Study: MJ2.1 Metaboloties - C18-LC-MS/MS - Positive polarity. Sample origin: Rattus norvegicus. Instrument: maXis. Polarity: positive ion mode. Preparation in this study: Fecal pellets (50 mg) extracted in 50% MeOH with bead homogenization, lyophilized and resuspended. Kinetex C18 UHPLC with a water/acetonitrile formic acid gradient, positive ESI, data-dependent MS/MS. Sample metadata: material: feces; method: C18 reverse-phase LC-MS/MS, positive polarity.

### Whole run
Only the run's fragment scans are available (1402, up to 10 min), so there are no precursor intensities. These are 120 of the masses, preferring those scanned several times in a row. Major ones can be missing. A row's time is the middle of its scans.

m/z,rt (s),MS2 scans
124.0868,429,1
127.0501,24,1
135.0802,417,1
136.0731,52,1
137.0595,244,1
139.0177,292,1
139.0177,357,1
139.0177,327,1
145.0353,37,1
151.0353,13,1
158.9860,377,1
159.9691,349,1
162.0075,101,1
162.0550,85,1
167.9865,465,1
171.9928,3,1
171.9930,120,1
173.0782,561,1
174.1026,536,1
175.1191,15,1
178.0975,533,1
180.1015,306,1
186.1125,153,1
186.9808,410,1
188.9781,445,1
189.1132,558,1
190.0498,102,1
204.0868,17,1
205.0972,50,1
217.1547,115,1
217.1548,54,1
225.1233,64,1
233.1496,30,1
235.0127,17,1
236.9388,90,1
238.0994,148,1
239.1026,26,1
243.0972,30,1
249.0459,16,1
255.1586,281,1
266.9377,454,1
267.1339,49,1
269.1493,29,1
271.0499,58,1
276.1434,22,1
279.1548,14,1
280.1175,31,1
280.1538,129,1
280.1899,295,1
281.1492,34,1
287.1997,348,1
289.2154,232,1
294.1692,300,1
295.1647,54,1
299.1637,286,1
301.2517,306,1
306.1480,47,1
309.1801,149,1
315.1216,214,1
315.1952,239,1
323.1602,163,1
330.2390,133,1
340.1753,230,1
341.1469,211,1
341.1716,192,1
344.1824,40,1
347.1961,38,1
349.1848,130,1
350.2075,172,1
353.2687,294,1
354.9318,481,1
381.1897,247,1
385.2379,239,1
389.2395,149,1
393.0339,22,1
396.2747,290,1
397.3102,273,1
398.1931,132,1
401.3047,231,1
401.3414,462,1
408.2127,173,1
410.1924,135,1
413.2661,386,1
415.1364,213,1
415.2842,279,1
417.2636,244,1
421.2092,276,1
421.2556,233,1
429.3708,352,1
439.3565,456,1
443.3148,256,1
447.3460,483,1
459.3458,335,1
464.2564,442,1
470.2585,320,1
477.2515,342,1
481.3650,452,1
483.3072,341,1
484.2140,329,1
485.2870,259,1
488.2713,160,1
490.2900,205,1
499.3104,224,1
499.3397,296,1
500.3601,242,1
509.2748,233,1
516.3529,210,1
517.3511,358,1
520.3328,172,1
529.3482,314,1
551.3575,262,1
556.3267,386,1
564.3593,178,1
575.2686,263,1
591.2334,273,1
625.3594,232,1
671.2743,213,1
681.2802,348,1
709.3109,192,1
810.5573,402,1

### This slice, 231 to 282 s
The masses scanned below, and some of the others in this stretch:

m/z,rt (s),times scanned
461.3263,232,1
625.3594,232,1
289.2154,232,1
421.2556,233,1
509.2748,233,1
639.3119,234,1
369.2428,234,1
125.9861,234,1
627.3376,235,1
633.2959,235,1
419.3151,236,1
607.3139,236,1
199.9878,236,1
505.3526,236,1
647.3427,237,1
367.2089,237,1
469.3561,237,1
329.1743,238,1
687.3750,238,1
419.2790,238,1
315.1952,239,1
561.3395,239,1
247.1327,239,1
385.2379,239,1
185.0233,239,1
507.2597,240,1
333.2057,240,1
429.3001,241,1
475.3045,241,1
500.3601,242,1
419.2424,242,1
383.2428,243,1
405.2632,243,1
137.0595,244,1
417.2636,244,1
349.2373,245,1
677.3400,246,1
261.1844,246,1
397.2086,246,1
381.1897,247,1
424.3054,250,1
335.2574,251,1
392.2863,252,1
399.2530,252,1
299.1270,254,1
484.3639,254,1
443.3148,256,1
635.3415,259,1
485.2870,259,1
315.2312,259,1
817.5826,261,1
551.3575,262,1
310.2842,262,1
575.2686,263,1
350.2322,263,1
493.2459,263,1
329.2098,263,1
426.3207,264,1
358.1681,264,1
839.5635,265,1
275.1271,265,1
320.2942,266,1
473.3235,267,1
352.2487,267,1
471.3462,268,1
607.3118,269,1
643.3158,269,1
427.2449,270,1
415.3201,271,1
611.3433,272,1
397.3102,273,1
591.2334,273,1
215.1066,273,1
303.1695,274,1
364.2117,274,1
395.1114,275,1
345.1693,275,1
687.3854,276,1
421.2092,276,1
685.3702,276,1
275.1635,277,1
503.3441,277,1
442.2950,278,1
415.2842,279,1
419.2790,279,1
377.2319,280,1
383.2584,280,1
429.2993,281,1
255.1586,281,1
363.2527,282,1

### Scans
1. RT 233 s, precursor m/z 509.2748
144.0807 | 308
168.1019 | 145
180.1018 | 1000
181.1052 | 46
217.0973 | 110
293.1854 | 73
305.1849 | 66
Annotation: Candidate ion formulas, none certain: C28H37N4O5+, score 0.36. Small ions: 144.0807 C10H10N+.

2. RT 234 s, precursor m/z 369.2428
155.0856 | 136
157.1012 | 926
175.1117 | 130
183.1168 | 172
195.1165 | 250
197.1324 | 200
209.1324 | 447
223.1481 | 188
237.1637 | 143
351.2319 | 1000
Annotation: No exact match. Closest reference: a known compound, CC(C=CC(=O)O)C1CCC2C3C(O)CC4CC(O)CCC4(C)C3CCC12C ([M+H-H2O]+ 373.2737), shifted by -4.0313 (-H4). Ion formula C24H33O3+. The scaffold is a hypothesis.
Peak formulas, by exact mass:
155.0856 C12H11+
157.1012 C12H13+
183.1168 C14H15+
195.1165 C15H15+
197.1324 C15H17+
209.1324 C16H17+
223.1481 C17H19+
237.1637 C18H21+
351.2319 C24H31O2+ (loss of H2O)

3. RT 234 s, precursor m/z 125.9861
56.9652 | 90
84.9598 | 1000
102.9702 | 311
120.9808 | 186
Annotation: Probably not a sample metabolite as such: calcium adduct ion, CaC3H4NO2+. Confidence 0.65.

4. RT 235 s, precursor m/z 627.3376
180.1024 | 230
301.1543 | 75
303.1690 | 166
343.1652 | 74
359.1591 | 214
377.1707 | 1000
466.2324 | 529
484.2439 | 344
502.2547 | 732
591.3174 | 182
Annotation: Tentative composition C33H47N4O8+. Confidence 0.63.
Peak formulas, by exact mass:
180.1024 C10H14NO2+
301.1543 C17H21N2O3+
303.1690 C17H23N2O3+
343.1652 C19H23N2O4+
359.1591 C19H23N2O5+
377.1707 C19H25N2O6+
466.2324 C26H32N3O5+
484.2439 C26H34N3O6+
502.2547 C26H36N3O7+
591.3174 C33H43N4O6+ (loss of 2 H2O)

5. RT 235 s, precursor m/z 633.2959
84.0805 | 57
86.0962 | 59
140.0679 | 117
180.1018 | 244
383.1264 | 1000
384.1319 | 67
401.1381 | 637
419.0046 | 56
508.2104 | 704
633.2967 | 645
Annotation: Small ions: 86.0962 C5H12N+, 84.0805 C5H10N+.

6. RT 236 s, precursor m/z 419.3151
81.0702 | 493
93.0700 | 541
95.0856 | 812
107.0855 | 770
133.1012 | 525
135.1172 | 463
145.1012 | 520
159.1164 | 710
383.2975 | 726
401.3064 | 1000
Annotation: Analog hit: cholic acid | CC(CCC(=O)O)C1CCC2C3C(O)CC4CC(O)CCC4(C)C3CC(O)C12C | [M+H-H2O]+ | delta +28.0313 | +C2H4. Ion formula C26H43O4+. The link is tentative.
Peak formulas, by exact mass:
81.0702 C6H9+
93.0700 C7H9+
95.0856 C7H11+
107.0855 C8H11+
133.1012 C10H13+
135.1172 C10H15+
145.1012 C11H13+
159.1164 C12H15+
401.3064 C26H41O3+ (loss of H2O)

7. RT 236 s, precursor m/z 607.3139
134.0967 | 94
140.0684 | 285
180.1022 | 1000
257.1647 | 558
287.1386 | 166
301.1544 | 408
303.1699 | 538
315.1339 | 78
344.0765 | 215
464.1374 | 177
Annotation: Tentative composition C33H43N4O7+. Confidence 0.72.
Peak formulas, by exact mass:
134.0967 C9H12N+
140.0684 C5H8N4O+•
180.1022 C10H14NO2+
257.1647 C16H21N2O+
287.1386 C16H19N2O3+
301.1544 C17H21N2O3+
303.1699 C17H23N2O3+
315.1339 C17H19N2O4+
344.0765 C17H14NO7+

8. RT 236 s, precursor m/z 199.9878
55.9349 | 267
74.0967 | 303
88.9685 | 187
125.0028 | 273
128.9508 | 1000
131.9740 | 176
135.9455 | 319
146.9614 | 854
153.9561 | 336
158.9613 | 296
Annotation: Reads as inorganic or metal-containing ion. Confidence 0.80.

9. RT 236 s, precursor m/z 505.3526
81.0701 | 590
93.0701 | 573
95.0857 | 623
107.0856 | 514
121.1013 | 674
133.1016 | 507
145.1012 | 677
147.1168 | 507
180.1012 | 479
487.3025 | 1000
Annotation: The ion is C30H49O6+. Confidence 0.91. Class: Prenol lipids.
Peak formulas, by exact mass:
81.0701 C6H9+
93.0701 C7H9+
95.0857 C7H11+
107.0856 C8H11+
121.1013 C9H13+
133.1016 C10H13+
145.1012 C11H13+
147.1168 C11H15+

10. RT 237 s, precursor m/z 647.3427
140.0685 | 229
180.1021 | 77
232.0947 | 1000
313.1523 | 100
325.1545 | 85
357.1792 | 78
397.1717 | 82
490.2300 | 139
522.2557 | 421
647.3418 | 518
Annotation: Likely formula C34H48N4O7 ([M+Na]+, ion C34H48N4NaO7+). Confidence 0.78.
Peak formulas, by exact mass:
140.0685 C5H11NNaO2+
180.1021 C10H14NO2+
232.0947 C11H15NNaO3+
325.1545 C19H21N2O3+
490.2300 C26H33N3NaO5+
522.2557 C27H37N3NaO6+
647.3418 C34H48N4NaO7+ precursor

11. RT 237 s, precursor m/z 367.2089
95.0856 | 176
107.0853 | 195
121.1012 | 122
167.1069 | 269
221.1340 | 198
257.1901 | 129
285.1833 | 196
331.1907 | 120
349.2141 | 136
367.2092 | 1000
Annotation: Small ions: 121.1012 C9H13+, 107.0853 C8H11+, 95.0856 C7H11+.

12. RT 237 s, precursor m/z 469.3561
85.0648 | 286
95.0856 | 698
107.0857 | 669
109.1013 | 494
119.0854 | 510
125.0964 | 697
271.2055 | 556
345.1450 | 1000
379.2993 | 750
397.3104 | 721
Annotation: Small ions: 125.0964 C8H13O+, 119.0854 C9H11+, 109.1013 C8H13+, 107.0857 C8H11+, 95.0856 C7H11+, 85.0648 C5H9O+.

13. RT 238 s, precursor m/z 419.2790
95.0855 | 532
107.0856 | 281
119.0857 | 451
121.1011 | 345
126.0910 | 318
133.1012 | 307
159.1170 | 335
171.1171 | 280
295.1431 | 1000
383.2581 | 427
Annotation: Tentative composition C25H39O5+. Confidence 0.70.
Peak formulas, by exact mass:
95.0855 C7H11+
107.0856 C8H11+
119.0857 C9H11+
121.1011 C9H13+
133.1012 C10H13+
159.1170 C12H15+
171.1171 C13H15+
383.2581 C25H35O3+ (loss of 2 H2O)

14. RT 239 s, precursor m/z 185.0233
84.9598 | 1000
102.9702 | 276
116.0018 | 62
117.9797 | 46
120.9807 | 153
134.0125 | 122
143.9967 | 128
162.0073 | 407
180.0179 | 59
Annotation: Probably not a sample metabolite as such: calcium adduct ion, CaC5H9N2O3+. Confidence 0.93.

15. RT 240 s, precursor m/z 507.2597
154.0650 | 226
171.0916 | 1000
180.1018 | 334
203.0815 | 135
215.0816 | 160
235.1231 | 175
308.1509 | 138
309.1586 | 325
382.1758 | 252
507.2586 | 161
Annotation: Tentative composition C28H35N4O5+. Confidence 0.54.
Peak formulas, by exact mass:
154.0650 C11H8N+
171.0916 C11H11N2+
180.1018 C10H14NO2+
203.0815 C11H11N2O2+
215.0816 C12H11N2O2+
235.1231 C16H15N2+
308.1509 C16H22NO5+
309.1586 C19H21N2O2+
382.1758 C21H24N3O4+
507.2586 C28H35N4O5+ precursor

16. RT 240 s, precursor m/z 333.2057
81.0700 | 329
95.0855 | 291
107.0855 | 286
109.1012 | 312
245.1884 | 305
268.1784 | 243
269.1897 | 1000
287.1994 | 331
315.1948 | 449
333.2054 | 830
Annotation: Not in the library, but it fragments like Burrodin (C=C1C(=O)OC2CC(C)C3C(O)CC(=O)C3(C)CC12) offset by +68.0626 = +C5H8. So [M+H]+ of C20H28O4. The scaffold is a hypothesis.
Peak formulas, by exact mass:
81.0700 C6H9+
95.0855 C7H11+
107.0855 C8H11+
109.1012 C8H13+
269.1897 C19H25O+ (loss of CH2O2 + H2O)
287.1994 C19H27O2+ (loss of CH2O2)
315.1948 C20H27O3+ (loss of H2O)
333.2054 C20H29O4+ precursor

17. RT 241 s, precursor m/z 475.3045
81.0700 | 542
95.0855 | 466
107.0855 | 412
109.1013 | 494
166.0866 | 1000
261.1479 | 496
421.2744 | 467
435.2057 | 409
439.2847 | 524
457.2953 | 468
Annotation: The ion is C28H43O6+. Confidence 0.93.
Peak formulas, by exact mass:
81.0700 C6H9+
95.0855 C7H11+
107.0855 C8H11+
109.1013 C8H13+
261.1479 C16H21O3+
421.2744 C28H37O3+ (loss of 3 H2O)
439.2847 C28H39O4+ (loss of 2 H2O)
457.2953 C28H41O5+ (loss of H2O)

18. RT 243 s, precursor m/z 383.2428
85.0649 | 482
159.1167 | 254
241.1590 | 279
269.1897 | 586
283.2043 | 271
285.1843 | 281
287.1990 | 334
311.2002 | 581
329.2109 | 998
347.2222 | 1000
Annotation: Likely formula C21H34O6 ([M+H]+, ion C21H35O6+). Confidence 0.96. Class: Steroids and steroid derivatives.
Peak formulas, by exact mass:
85.0649 C5H9O+
159.1167 C12H15+
269.1897 C19H25O+
283.2043 C20H27O+
285.1843 C19H25O2+
311.2002 C21H27O2+
329.2109 C21H29O3+ (loss of 3 H2O)
347.2222 C21H31O4+ (loss of 2 H2O)

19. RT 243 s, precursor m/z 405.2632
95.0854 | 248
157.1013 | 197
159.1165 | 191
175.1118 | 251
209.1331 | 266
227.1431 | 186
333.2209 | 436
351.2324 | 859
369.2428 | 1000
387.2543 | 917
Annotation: [M+H]+ of C24H36O5. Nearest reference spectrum 3a-7,12-diketo-cholanic-acid, CC(CCC(=O)O)C1CCC2C3C(=O)CC4CC(O)CCC4(C)C3CC(=O)C12C; the fit is partial, so an isomer is as likely. Class: Lipids and lipid-like molecules > Steroids and steroid derivatives.
Peak formulas, by exact mass:
95.0854 C7H11+
157.1013 C12H13+
159.1165 C12H15+
209.1331 C16H17+
227.1431 C16H19O+
333.2209 C24H29O+
351.2324 C24H31O2+ (loss of 3 H2O)
369.2428 C24H33O3+ (loss of 2 H2O)
387.2543 C24H35O4+ (loss of H2O)

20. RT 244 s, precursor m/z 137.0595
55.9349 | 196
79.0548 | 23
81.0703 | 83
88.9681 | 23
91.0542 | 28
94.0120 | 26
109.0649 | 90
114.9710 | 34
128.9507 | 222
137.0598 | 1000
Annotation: The ion is C8H9O2+.

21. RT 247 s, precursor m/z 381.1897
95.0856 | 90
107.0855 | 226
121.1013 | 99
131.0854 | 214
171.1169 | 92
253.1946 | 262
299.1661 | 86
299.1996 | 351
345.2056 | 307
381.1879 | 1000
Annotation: Small ions: 171.1169 C13H15+, 131.0854 C10H11+, 121.1013 C9H13+, 107.0855 C8H11+, 95.0856 C7H11+.

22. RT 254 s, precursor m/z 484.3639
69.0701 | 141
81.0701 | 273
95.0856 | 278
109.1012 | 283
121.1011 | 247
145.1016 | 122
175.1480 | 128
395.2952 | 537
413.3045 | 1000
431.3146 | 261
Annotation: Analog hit: a known compound | CCC1C(O)C2C(CC(O)C3(C)C(C(C)CC(C)C(=O)O)CCC23)C2(C)CCC(O)CC12 | [M+NH4]+ | delta +15.9949 | +O. That gives C27H46O6 ([M+NH4]+). The link is tentative.
Peak formulas, by exact mass:
69.0701 C5H9+
81.0701 C6H9+
95.0856 C7H11+
109.1012 C8H13+
121.1011 C9H13+
145.1016 C11H13+
175.1480 C13H19+
413.3045 C27H41O3+
431.3146 C27H43O4+ (loss of 2 H2O + NH3)

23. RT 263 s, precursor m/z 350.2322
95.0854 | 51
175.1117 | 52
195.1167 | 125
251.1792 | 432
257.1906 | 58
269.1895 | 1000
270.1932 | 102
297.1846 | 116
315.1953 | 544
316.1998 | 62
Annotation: Likely formula C20H28O4 ([M+NH4]+, ion C20H32NO4+). Confidence 0.98.
Peak formulas, by exact mass:
95.0854 C7H11+
175.1117 C12H15O+
251.1792 C19H23+
257.1906 C18H25O+ (loss of C2H7NO3)
269.1895 C19H25O+
297.1846 C20H25O2+ (loss of 2 H2O + NH3)
315.1953 C20H27O3+ (loss of H2O + NH3)

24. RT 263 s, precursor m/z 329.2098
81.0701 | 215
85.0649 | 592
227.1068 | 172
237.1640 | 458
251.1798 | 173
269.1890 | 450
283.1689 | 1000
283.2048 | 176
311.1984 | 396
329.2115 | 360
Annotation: The ion is C21H29O3+. Confidence 0.99.
Peak formulas, by exact mass:
81.0701 C6H9+
85.0649 C5H9O+
227.1068 C15H15O2+
237.1640 C18H21+ (loss of C3H8O3)
251.1798 C19H23+ (loss of C2H6O3)
269.1890 C19H25O+ (loss of C2H4O2)
283.1689 C19H23O2+ (loss of C2H6O)
283.2048 C20H27O+ (loss of CH2O2)
329.2115 C21H29O3+ precursor

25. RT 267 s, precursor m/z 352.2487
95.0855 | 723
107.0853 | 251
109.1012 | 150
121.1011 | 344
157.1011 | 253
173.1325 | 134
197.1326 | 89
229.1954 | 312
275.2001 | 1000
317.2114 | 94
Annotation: Likely formula C20H30O4 ([M+NH4]+, ion C20H34NO4+). Confidence 0.91.
Peak formulas, by exact mass:
95.0855 C7H11+
107.0853 C8H11+
109.1012 C8H13+
121.1011 C9H13+
157.1011 C12H13+
173.1325 C13H17+
229.1954 C17H25+
275.2001 C18H27O2+ (loss of C2H7NO2)
317.2114 C20H29O3+ (loss of H2O + NH3)

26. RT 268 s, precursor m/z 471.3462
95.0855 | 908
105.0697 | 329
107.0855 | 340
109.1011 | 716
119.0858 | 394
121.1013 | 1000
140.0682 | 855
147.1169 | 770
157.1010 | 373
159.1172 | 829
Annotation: The ion is C30H47O4+. Confidence 0.99.
Peak formulas, by exact mass:
95.0855 C7H11+
105.0697 C8H9+
107.0855 C8H11+
109.1011 C8H13+
119.0858 C9H11+
121.1013 C9H13+
147.1169 C11H15+
157.1010 C12H13+
159.1172 C12H15+

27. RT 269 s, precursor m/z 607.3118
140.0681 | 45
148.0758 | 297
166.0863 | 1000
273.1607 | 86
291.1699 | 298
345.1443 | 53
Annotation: Likely formula C33H42N4O7 ([M+H]+, ion C33H43N4O7+). Confidence 0.94. Class: Tetrapyrroles and derivatives.
Peak formulas, by exact mass:
148.0758 C9H10NO+
166.0863 C9H12NO2+
273.1607 C16H21N2O2+
291.1699 C16H23N2O3+
345.1443 C18H21N2O5+

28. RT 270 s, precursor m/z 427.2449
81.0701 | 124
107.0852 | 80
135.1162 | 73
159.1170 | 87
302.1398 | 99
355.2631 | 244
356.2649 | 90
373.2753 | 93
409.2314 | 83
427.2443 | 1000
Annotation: Likely formula C24H36O5 ([M+Na]+, ion C24H36NaO5+). This scan alone may not settle the call. Confidence 0.72.
Peak formulas, by exact mass:
81.0701 C6H9+
107.0852 C8H11+
135.1162 C10H15+
159.1170 C12H15+
427.2443 C24H36NaO5+ precursor

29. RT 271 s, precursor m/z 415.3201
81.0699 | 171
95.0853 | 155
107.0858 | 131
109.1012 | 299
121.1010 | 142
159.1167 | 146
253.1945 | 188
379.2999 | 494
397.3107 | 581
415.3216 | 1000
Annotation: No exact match. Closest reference: 5beta-Bufol, CC(CCCC(C)(O)CO)C1CCC2C3C(O)CC4CC(O)CCC4(C)C3CC(O)C12C ([M+H-2H2O]+ 417.3363), shifted by -2.0157 (-H2). That gives C27H43O3+. The link is tentative.
Peak formulas, by exact mass:
95.0853 C7H11+
107.0858 C8H11+
109.1012 C8H13+
121.1010 C9H13+
159.1167 C12H15+
253.1945 C19H25+
379.2999 C27H39O+ (loss of 2 H2O)
397.3107 C27H41O2+ (loss of H2O)
415.3216 C27H43O3+ precursor

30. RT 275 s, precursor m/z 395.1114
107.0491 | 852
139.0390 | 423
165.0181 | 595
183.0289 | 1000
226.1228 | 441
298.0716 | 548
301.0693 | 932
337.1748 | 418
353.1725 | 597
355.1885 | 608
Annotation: Likely formula C22H18O7 ([M+H]+, ion C22H19O7+). Confidence 0.96.
Peak formulas, by exact mass:
107.0491 C7H7O+
139.0390 C7H7O3+
165.0181 C8H5O4+
183.0289 C8H7O5+
301.0693 C16H13O6+ (loss of C6H6O)

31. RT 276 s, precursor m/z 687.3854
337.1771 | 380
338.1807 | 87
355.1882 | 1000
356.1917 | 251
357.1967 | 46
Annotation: The ion is C40H56NaO8+. Confidence 0.96.
Peak formulas, by exact mass:
337.1771 C20H26NaO3+
355.1882 C20H28NaO4+

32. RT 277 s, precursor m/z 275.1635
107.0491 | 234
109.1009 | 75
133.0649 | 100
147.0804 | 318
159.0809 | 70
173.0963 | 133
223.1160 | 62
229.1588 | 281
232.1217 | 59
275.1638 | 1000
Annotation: The ion is C17H23O3+. Confidence 1.00. Class: Prenol lipids.
Peak formulas, by exact mass:
107.0491 C7H7O+
109.1009 C8H13+
133.0649 C9H9O+
147.0804 C10H11O+
159.0809 C11H11O+
173.0963 C12H13O+
229.1588 C16H21O+ (loss of CH2O2)
275.1638 C17H23O3+ precursor

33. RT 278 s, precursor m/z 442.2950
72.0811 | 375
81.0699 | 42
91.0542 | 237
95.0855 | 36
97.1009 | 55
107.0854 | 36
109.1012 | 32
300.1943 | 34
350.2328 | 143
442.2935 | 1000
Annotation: Tentative composition C27H40NO4+. Confidence 0.74.
Peak formulas, by exact mass:
72.0811 C4H10N+
81.0699 C6H9+
91.0542 C7H7+
95.0855 C7H11+
97.1009 C7H13+
107.0854 C8H11+
109.1012 C8H13+
300.1943 C19H26NO2+
350.2328 C20H32NO4+ (loss of C7H8)
442.2935 C27H40NO4+ precursor
Possible structures for C27H40NO4 [M]+ (probability):
CC(C)(CC(C)(C)c1ccc(OCCOCC[N+](C)(C)Cc2ccccc2)cc1)C(=O)O (in silico) 12%
none of these 88%

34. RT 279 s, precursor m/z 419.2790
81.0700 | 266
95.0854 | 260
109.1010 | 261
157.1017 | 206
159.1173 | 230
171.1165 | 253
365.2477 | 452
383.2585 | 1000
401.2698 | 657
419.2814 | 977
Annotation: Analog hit: cholic acid | CC(CCC(=O)O)C1CCC2C3C(O)CC4CC(O)CCC4(C)C3CC(O)C12C | [M+H-H2O]+ | delta +27.9949 | +CO. That gives C25H39O5+. The formula is firmer than the structure.
Peak formulas, by exact mass:
81.0700 C6H9+
95.0854 C7H11+
109.1010 C8H13+
157.1017 C12H13+
159.1173 C12H15+
171.1165 C13H15+
365.2477 C25H33O2+ (loss of 3 H2O)
383.2585 C25H35O3+ (loss of 2 H2O)
401.2698 C25H37O4+ (loss of H2O)
419.2814 C25H39O5+ precursor

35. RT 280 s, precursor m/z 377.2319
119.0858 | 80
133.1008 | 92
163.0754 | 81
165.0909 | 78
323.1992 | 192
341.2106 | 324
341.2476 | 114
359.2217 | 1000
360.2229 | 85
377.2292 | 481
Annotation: Tentative composition C22H33O5+. Confidence 0.75.
Peak formulas, by exact mass:
119.0858 C9H11+
133.1008 C10H13+
163.0754 C10H11O2+
165.0909 C10H13O2+
323.1992 C22H27O2+ (loss of 3 H2O)
341.2106 C22H29O3+ (loss of 2 H2O)
359.2217 C22H31O4+ (loss of H2O)
377.2292 C22H33O5+ precursor

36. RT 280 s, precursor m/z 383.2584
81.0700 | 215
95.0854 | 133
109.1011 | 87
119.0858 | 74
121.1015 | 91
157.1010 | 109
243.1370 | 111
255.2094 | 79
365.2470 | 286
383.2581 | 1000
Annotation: The ion is C25H35O3+. Confidence 0.98.
Peak formulas, by exact mass:
81.0700 C6H9+
95.0854 C7H11+
109.1011 C8H13+
119.0858 C9H11+
121.1015 C9H13+
157.1010 C12H13+
243.1370 C16H19O2+
255.2094 C19H27+
365.2470 C25H33O2+ (loss of H2O)
383.2581 C25H35O3+ precursor

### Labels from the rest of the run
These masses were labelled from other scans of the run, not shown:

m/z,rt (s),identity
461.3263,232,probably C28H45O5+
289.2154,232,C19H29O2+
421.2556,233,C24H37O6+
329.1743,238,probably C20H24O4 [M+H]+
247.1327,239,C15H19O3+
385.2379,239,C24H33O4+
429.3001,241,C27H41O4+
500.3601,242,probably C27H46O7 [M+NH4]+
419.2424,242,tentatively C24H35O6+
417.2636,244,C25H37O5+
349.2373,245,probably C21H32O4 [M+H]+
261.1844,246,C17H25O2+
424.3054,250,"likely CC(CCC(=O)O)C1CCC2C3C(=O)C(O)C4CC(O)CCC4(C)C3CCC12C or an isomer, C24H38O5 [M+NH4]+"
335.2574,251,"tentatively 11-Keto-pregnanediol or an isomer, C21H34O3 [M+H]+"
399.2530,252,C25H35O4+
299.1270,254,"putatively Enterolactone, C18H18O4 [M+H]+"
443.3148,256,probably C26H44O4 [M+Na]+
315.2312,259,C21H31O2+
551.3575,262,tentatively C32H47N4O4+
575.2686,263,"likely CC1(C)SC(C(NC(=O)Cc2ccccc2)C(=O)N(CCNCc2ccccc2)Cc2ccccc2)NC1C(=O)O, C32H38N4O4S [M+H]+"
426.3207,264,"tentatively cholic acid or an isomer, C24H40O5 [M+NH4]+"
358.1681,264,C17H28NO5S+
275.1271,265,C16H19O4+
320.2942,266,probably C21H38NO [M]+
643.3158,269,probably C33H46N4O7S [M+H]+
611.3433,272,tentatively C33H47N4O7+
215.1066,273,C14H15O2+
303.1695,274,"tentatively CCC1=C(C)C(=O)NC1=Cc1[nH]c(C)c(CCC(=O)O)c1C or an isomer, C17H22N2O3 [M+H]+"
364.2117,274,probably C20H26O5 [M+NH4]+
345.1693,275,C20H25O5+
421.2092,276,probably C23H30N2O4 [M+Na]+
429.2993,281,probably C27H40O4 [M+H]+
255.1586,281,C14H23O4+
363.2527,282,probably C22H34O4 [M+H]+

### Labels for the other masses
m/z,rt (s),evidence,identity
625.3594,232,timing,probably [M+H]+ of the molecule that gives 647.3427 (C34H48N4O7)
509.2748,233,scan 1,unlabelled
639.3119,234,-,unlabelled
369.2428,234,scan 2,C24H33O3+
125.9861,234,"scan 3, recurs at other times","probably a calcium adduct ion (perhaps background, or a peak's tail)"
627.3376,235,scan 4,tentatively C33H47N4O8+
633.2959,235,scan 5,unlabelled
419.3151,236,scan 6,C26H43O4+
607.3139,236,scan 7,tentatively C33H43N4O7+
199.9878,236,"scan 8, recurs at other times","probably an inorganic or metal-containing ion (perhaps background, or a peak's tail)"
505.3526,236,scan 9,C30H49O6+
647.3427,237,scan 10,probably C34H48N4O7 [M+Na]+
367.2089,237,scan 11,unlabelled
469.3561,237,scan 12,unlabelled
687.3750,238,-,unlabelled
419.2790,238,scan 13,tentatively C25H39O5+
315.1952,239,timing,probably [M+H-H2O]+ of the molecule that gives 333.2057 (C20H28O4)
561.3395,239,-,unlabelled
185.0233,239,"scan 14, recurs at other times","probably a calcium adduct ion (perhaps background, or a peak's tail)"
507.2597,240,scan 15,tentatively C28H35N4O5+
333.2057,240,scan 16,probably C20H28O4 [M+H]+
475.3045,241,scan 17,C28H43O6+
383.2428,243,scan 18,probably C21H34O6 [M+H]+
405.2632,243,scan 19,"tentatively 3a-7,12-diketo-cholanic-acid or an isomer, C24H36O5 [M+H]+"
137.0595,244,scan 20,probably C8H9O2+
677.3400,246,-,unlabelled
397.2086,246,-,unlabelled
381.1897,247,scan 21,unlabelled
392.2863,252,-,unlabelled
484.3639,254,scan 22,probably C27H46O6 [M+NH4]+
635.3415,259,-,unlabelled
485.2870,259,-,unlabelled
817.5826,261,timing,probably [2M+H]+ of the molecule that gives 426.3207 (tentatively cholic acid or an isomer)
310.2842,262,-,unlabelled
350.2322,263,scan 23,probably C20H28O4 [M+NH4]+
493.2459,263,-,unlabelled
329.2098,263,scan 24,C21H29O3+
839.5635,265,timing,probably [2M+Na]+ of the molecule that gives 426.3207 (tentatively cholic acid or an isomer)
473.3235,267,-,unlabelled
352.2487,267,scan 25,probably C20H30O4 [M+NH4]+
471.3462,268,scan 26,C30H47O4+
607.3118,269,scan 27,probably C33H42N4O7 [M+H]+
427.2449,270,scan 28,probably C24H36O5 [M+Na]+
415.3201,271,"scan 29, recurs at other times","C27H43O3+ (perhaps background, or a peak's tail)"
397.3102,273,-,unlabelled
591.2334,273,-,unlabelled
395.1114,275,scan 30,probably C22H18O7 [M+H]+
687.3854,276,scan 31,C40H56NaO8+
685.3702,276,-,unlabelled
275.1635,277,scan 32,C17H23O3+
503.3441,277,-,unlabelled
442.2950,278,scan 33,tentatively C27H40NO4+
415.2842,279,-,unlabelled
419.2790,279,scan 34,C25H39O5+
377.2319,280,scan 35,tentatively C22H33O5+
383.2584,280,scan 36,C25H35O3+

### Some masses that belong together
- At 237 s, 2 masses probably come from one molecule, C34H48N4O7: 647.3427 [M+Na]+ and 625.3594 [M+H]+.
- At 240 s, 2 masses probably come from one molecule, C20H28O4: 333.2057 [M+H]+ and 315.1952 [M+H-H2O]+.
- At 264 s, 3 masses probably come from one molecule, tentatively cholic acid or an isomer (C24H40O5): 426.3207 [M+NH4]+, 817.5826 [2M+H]+ and 839.5635 [2M+Na]+.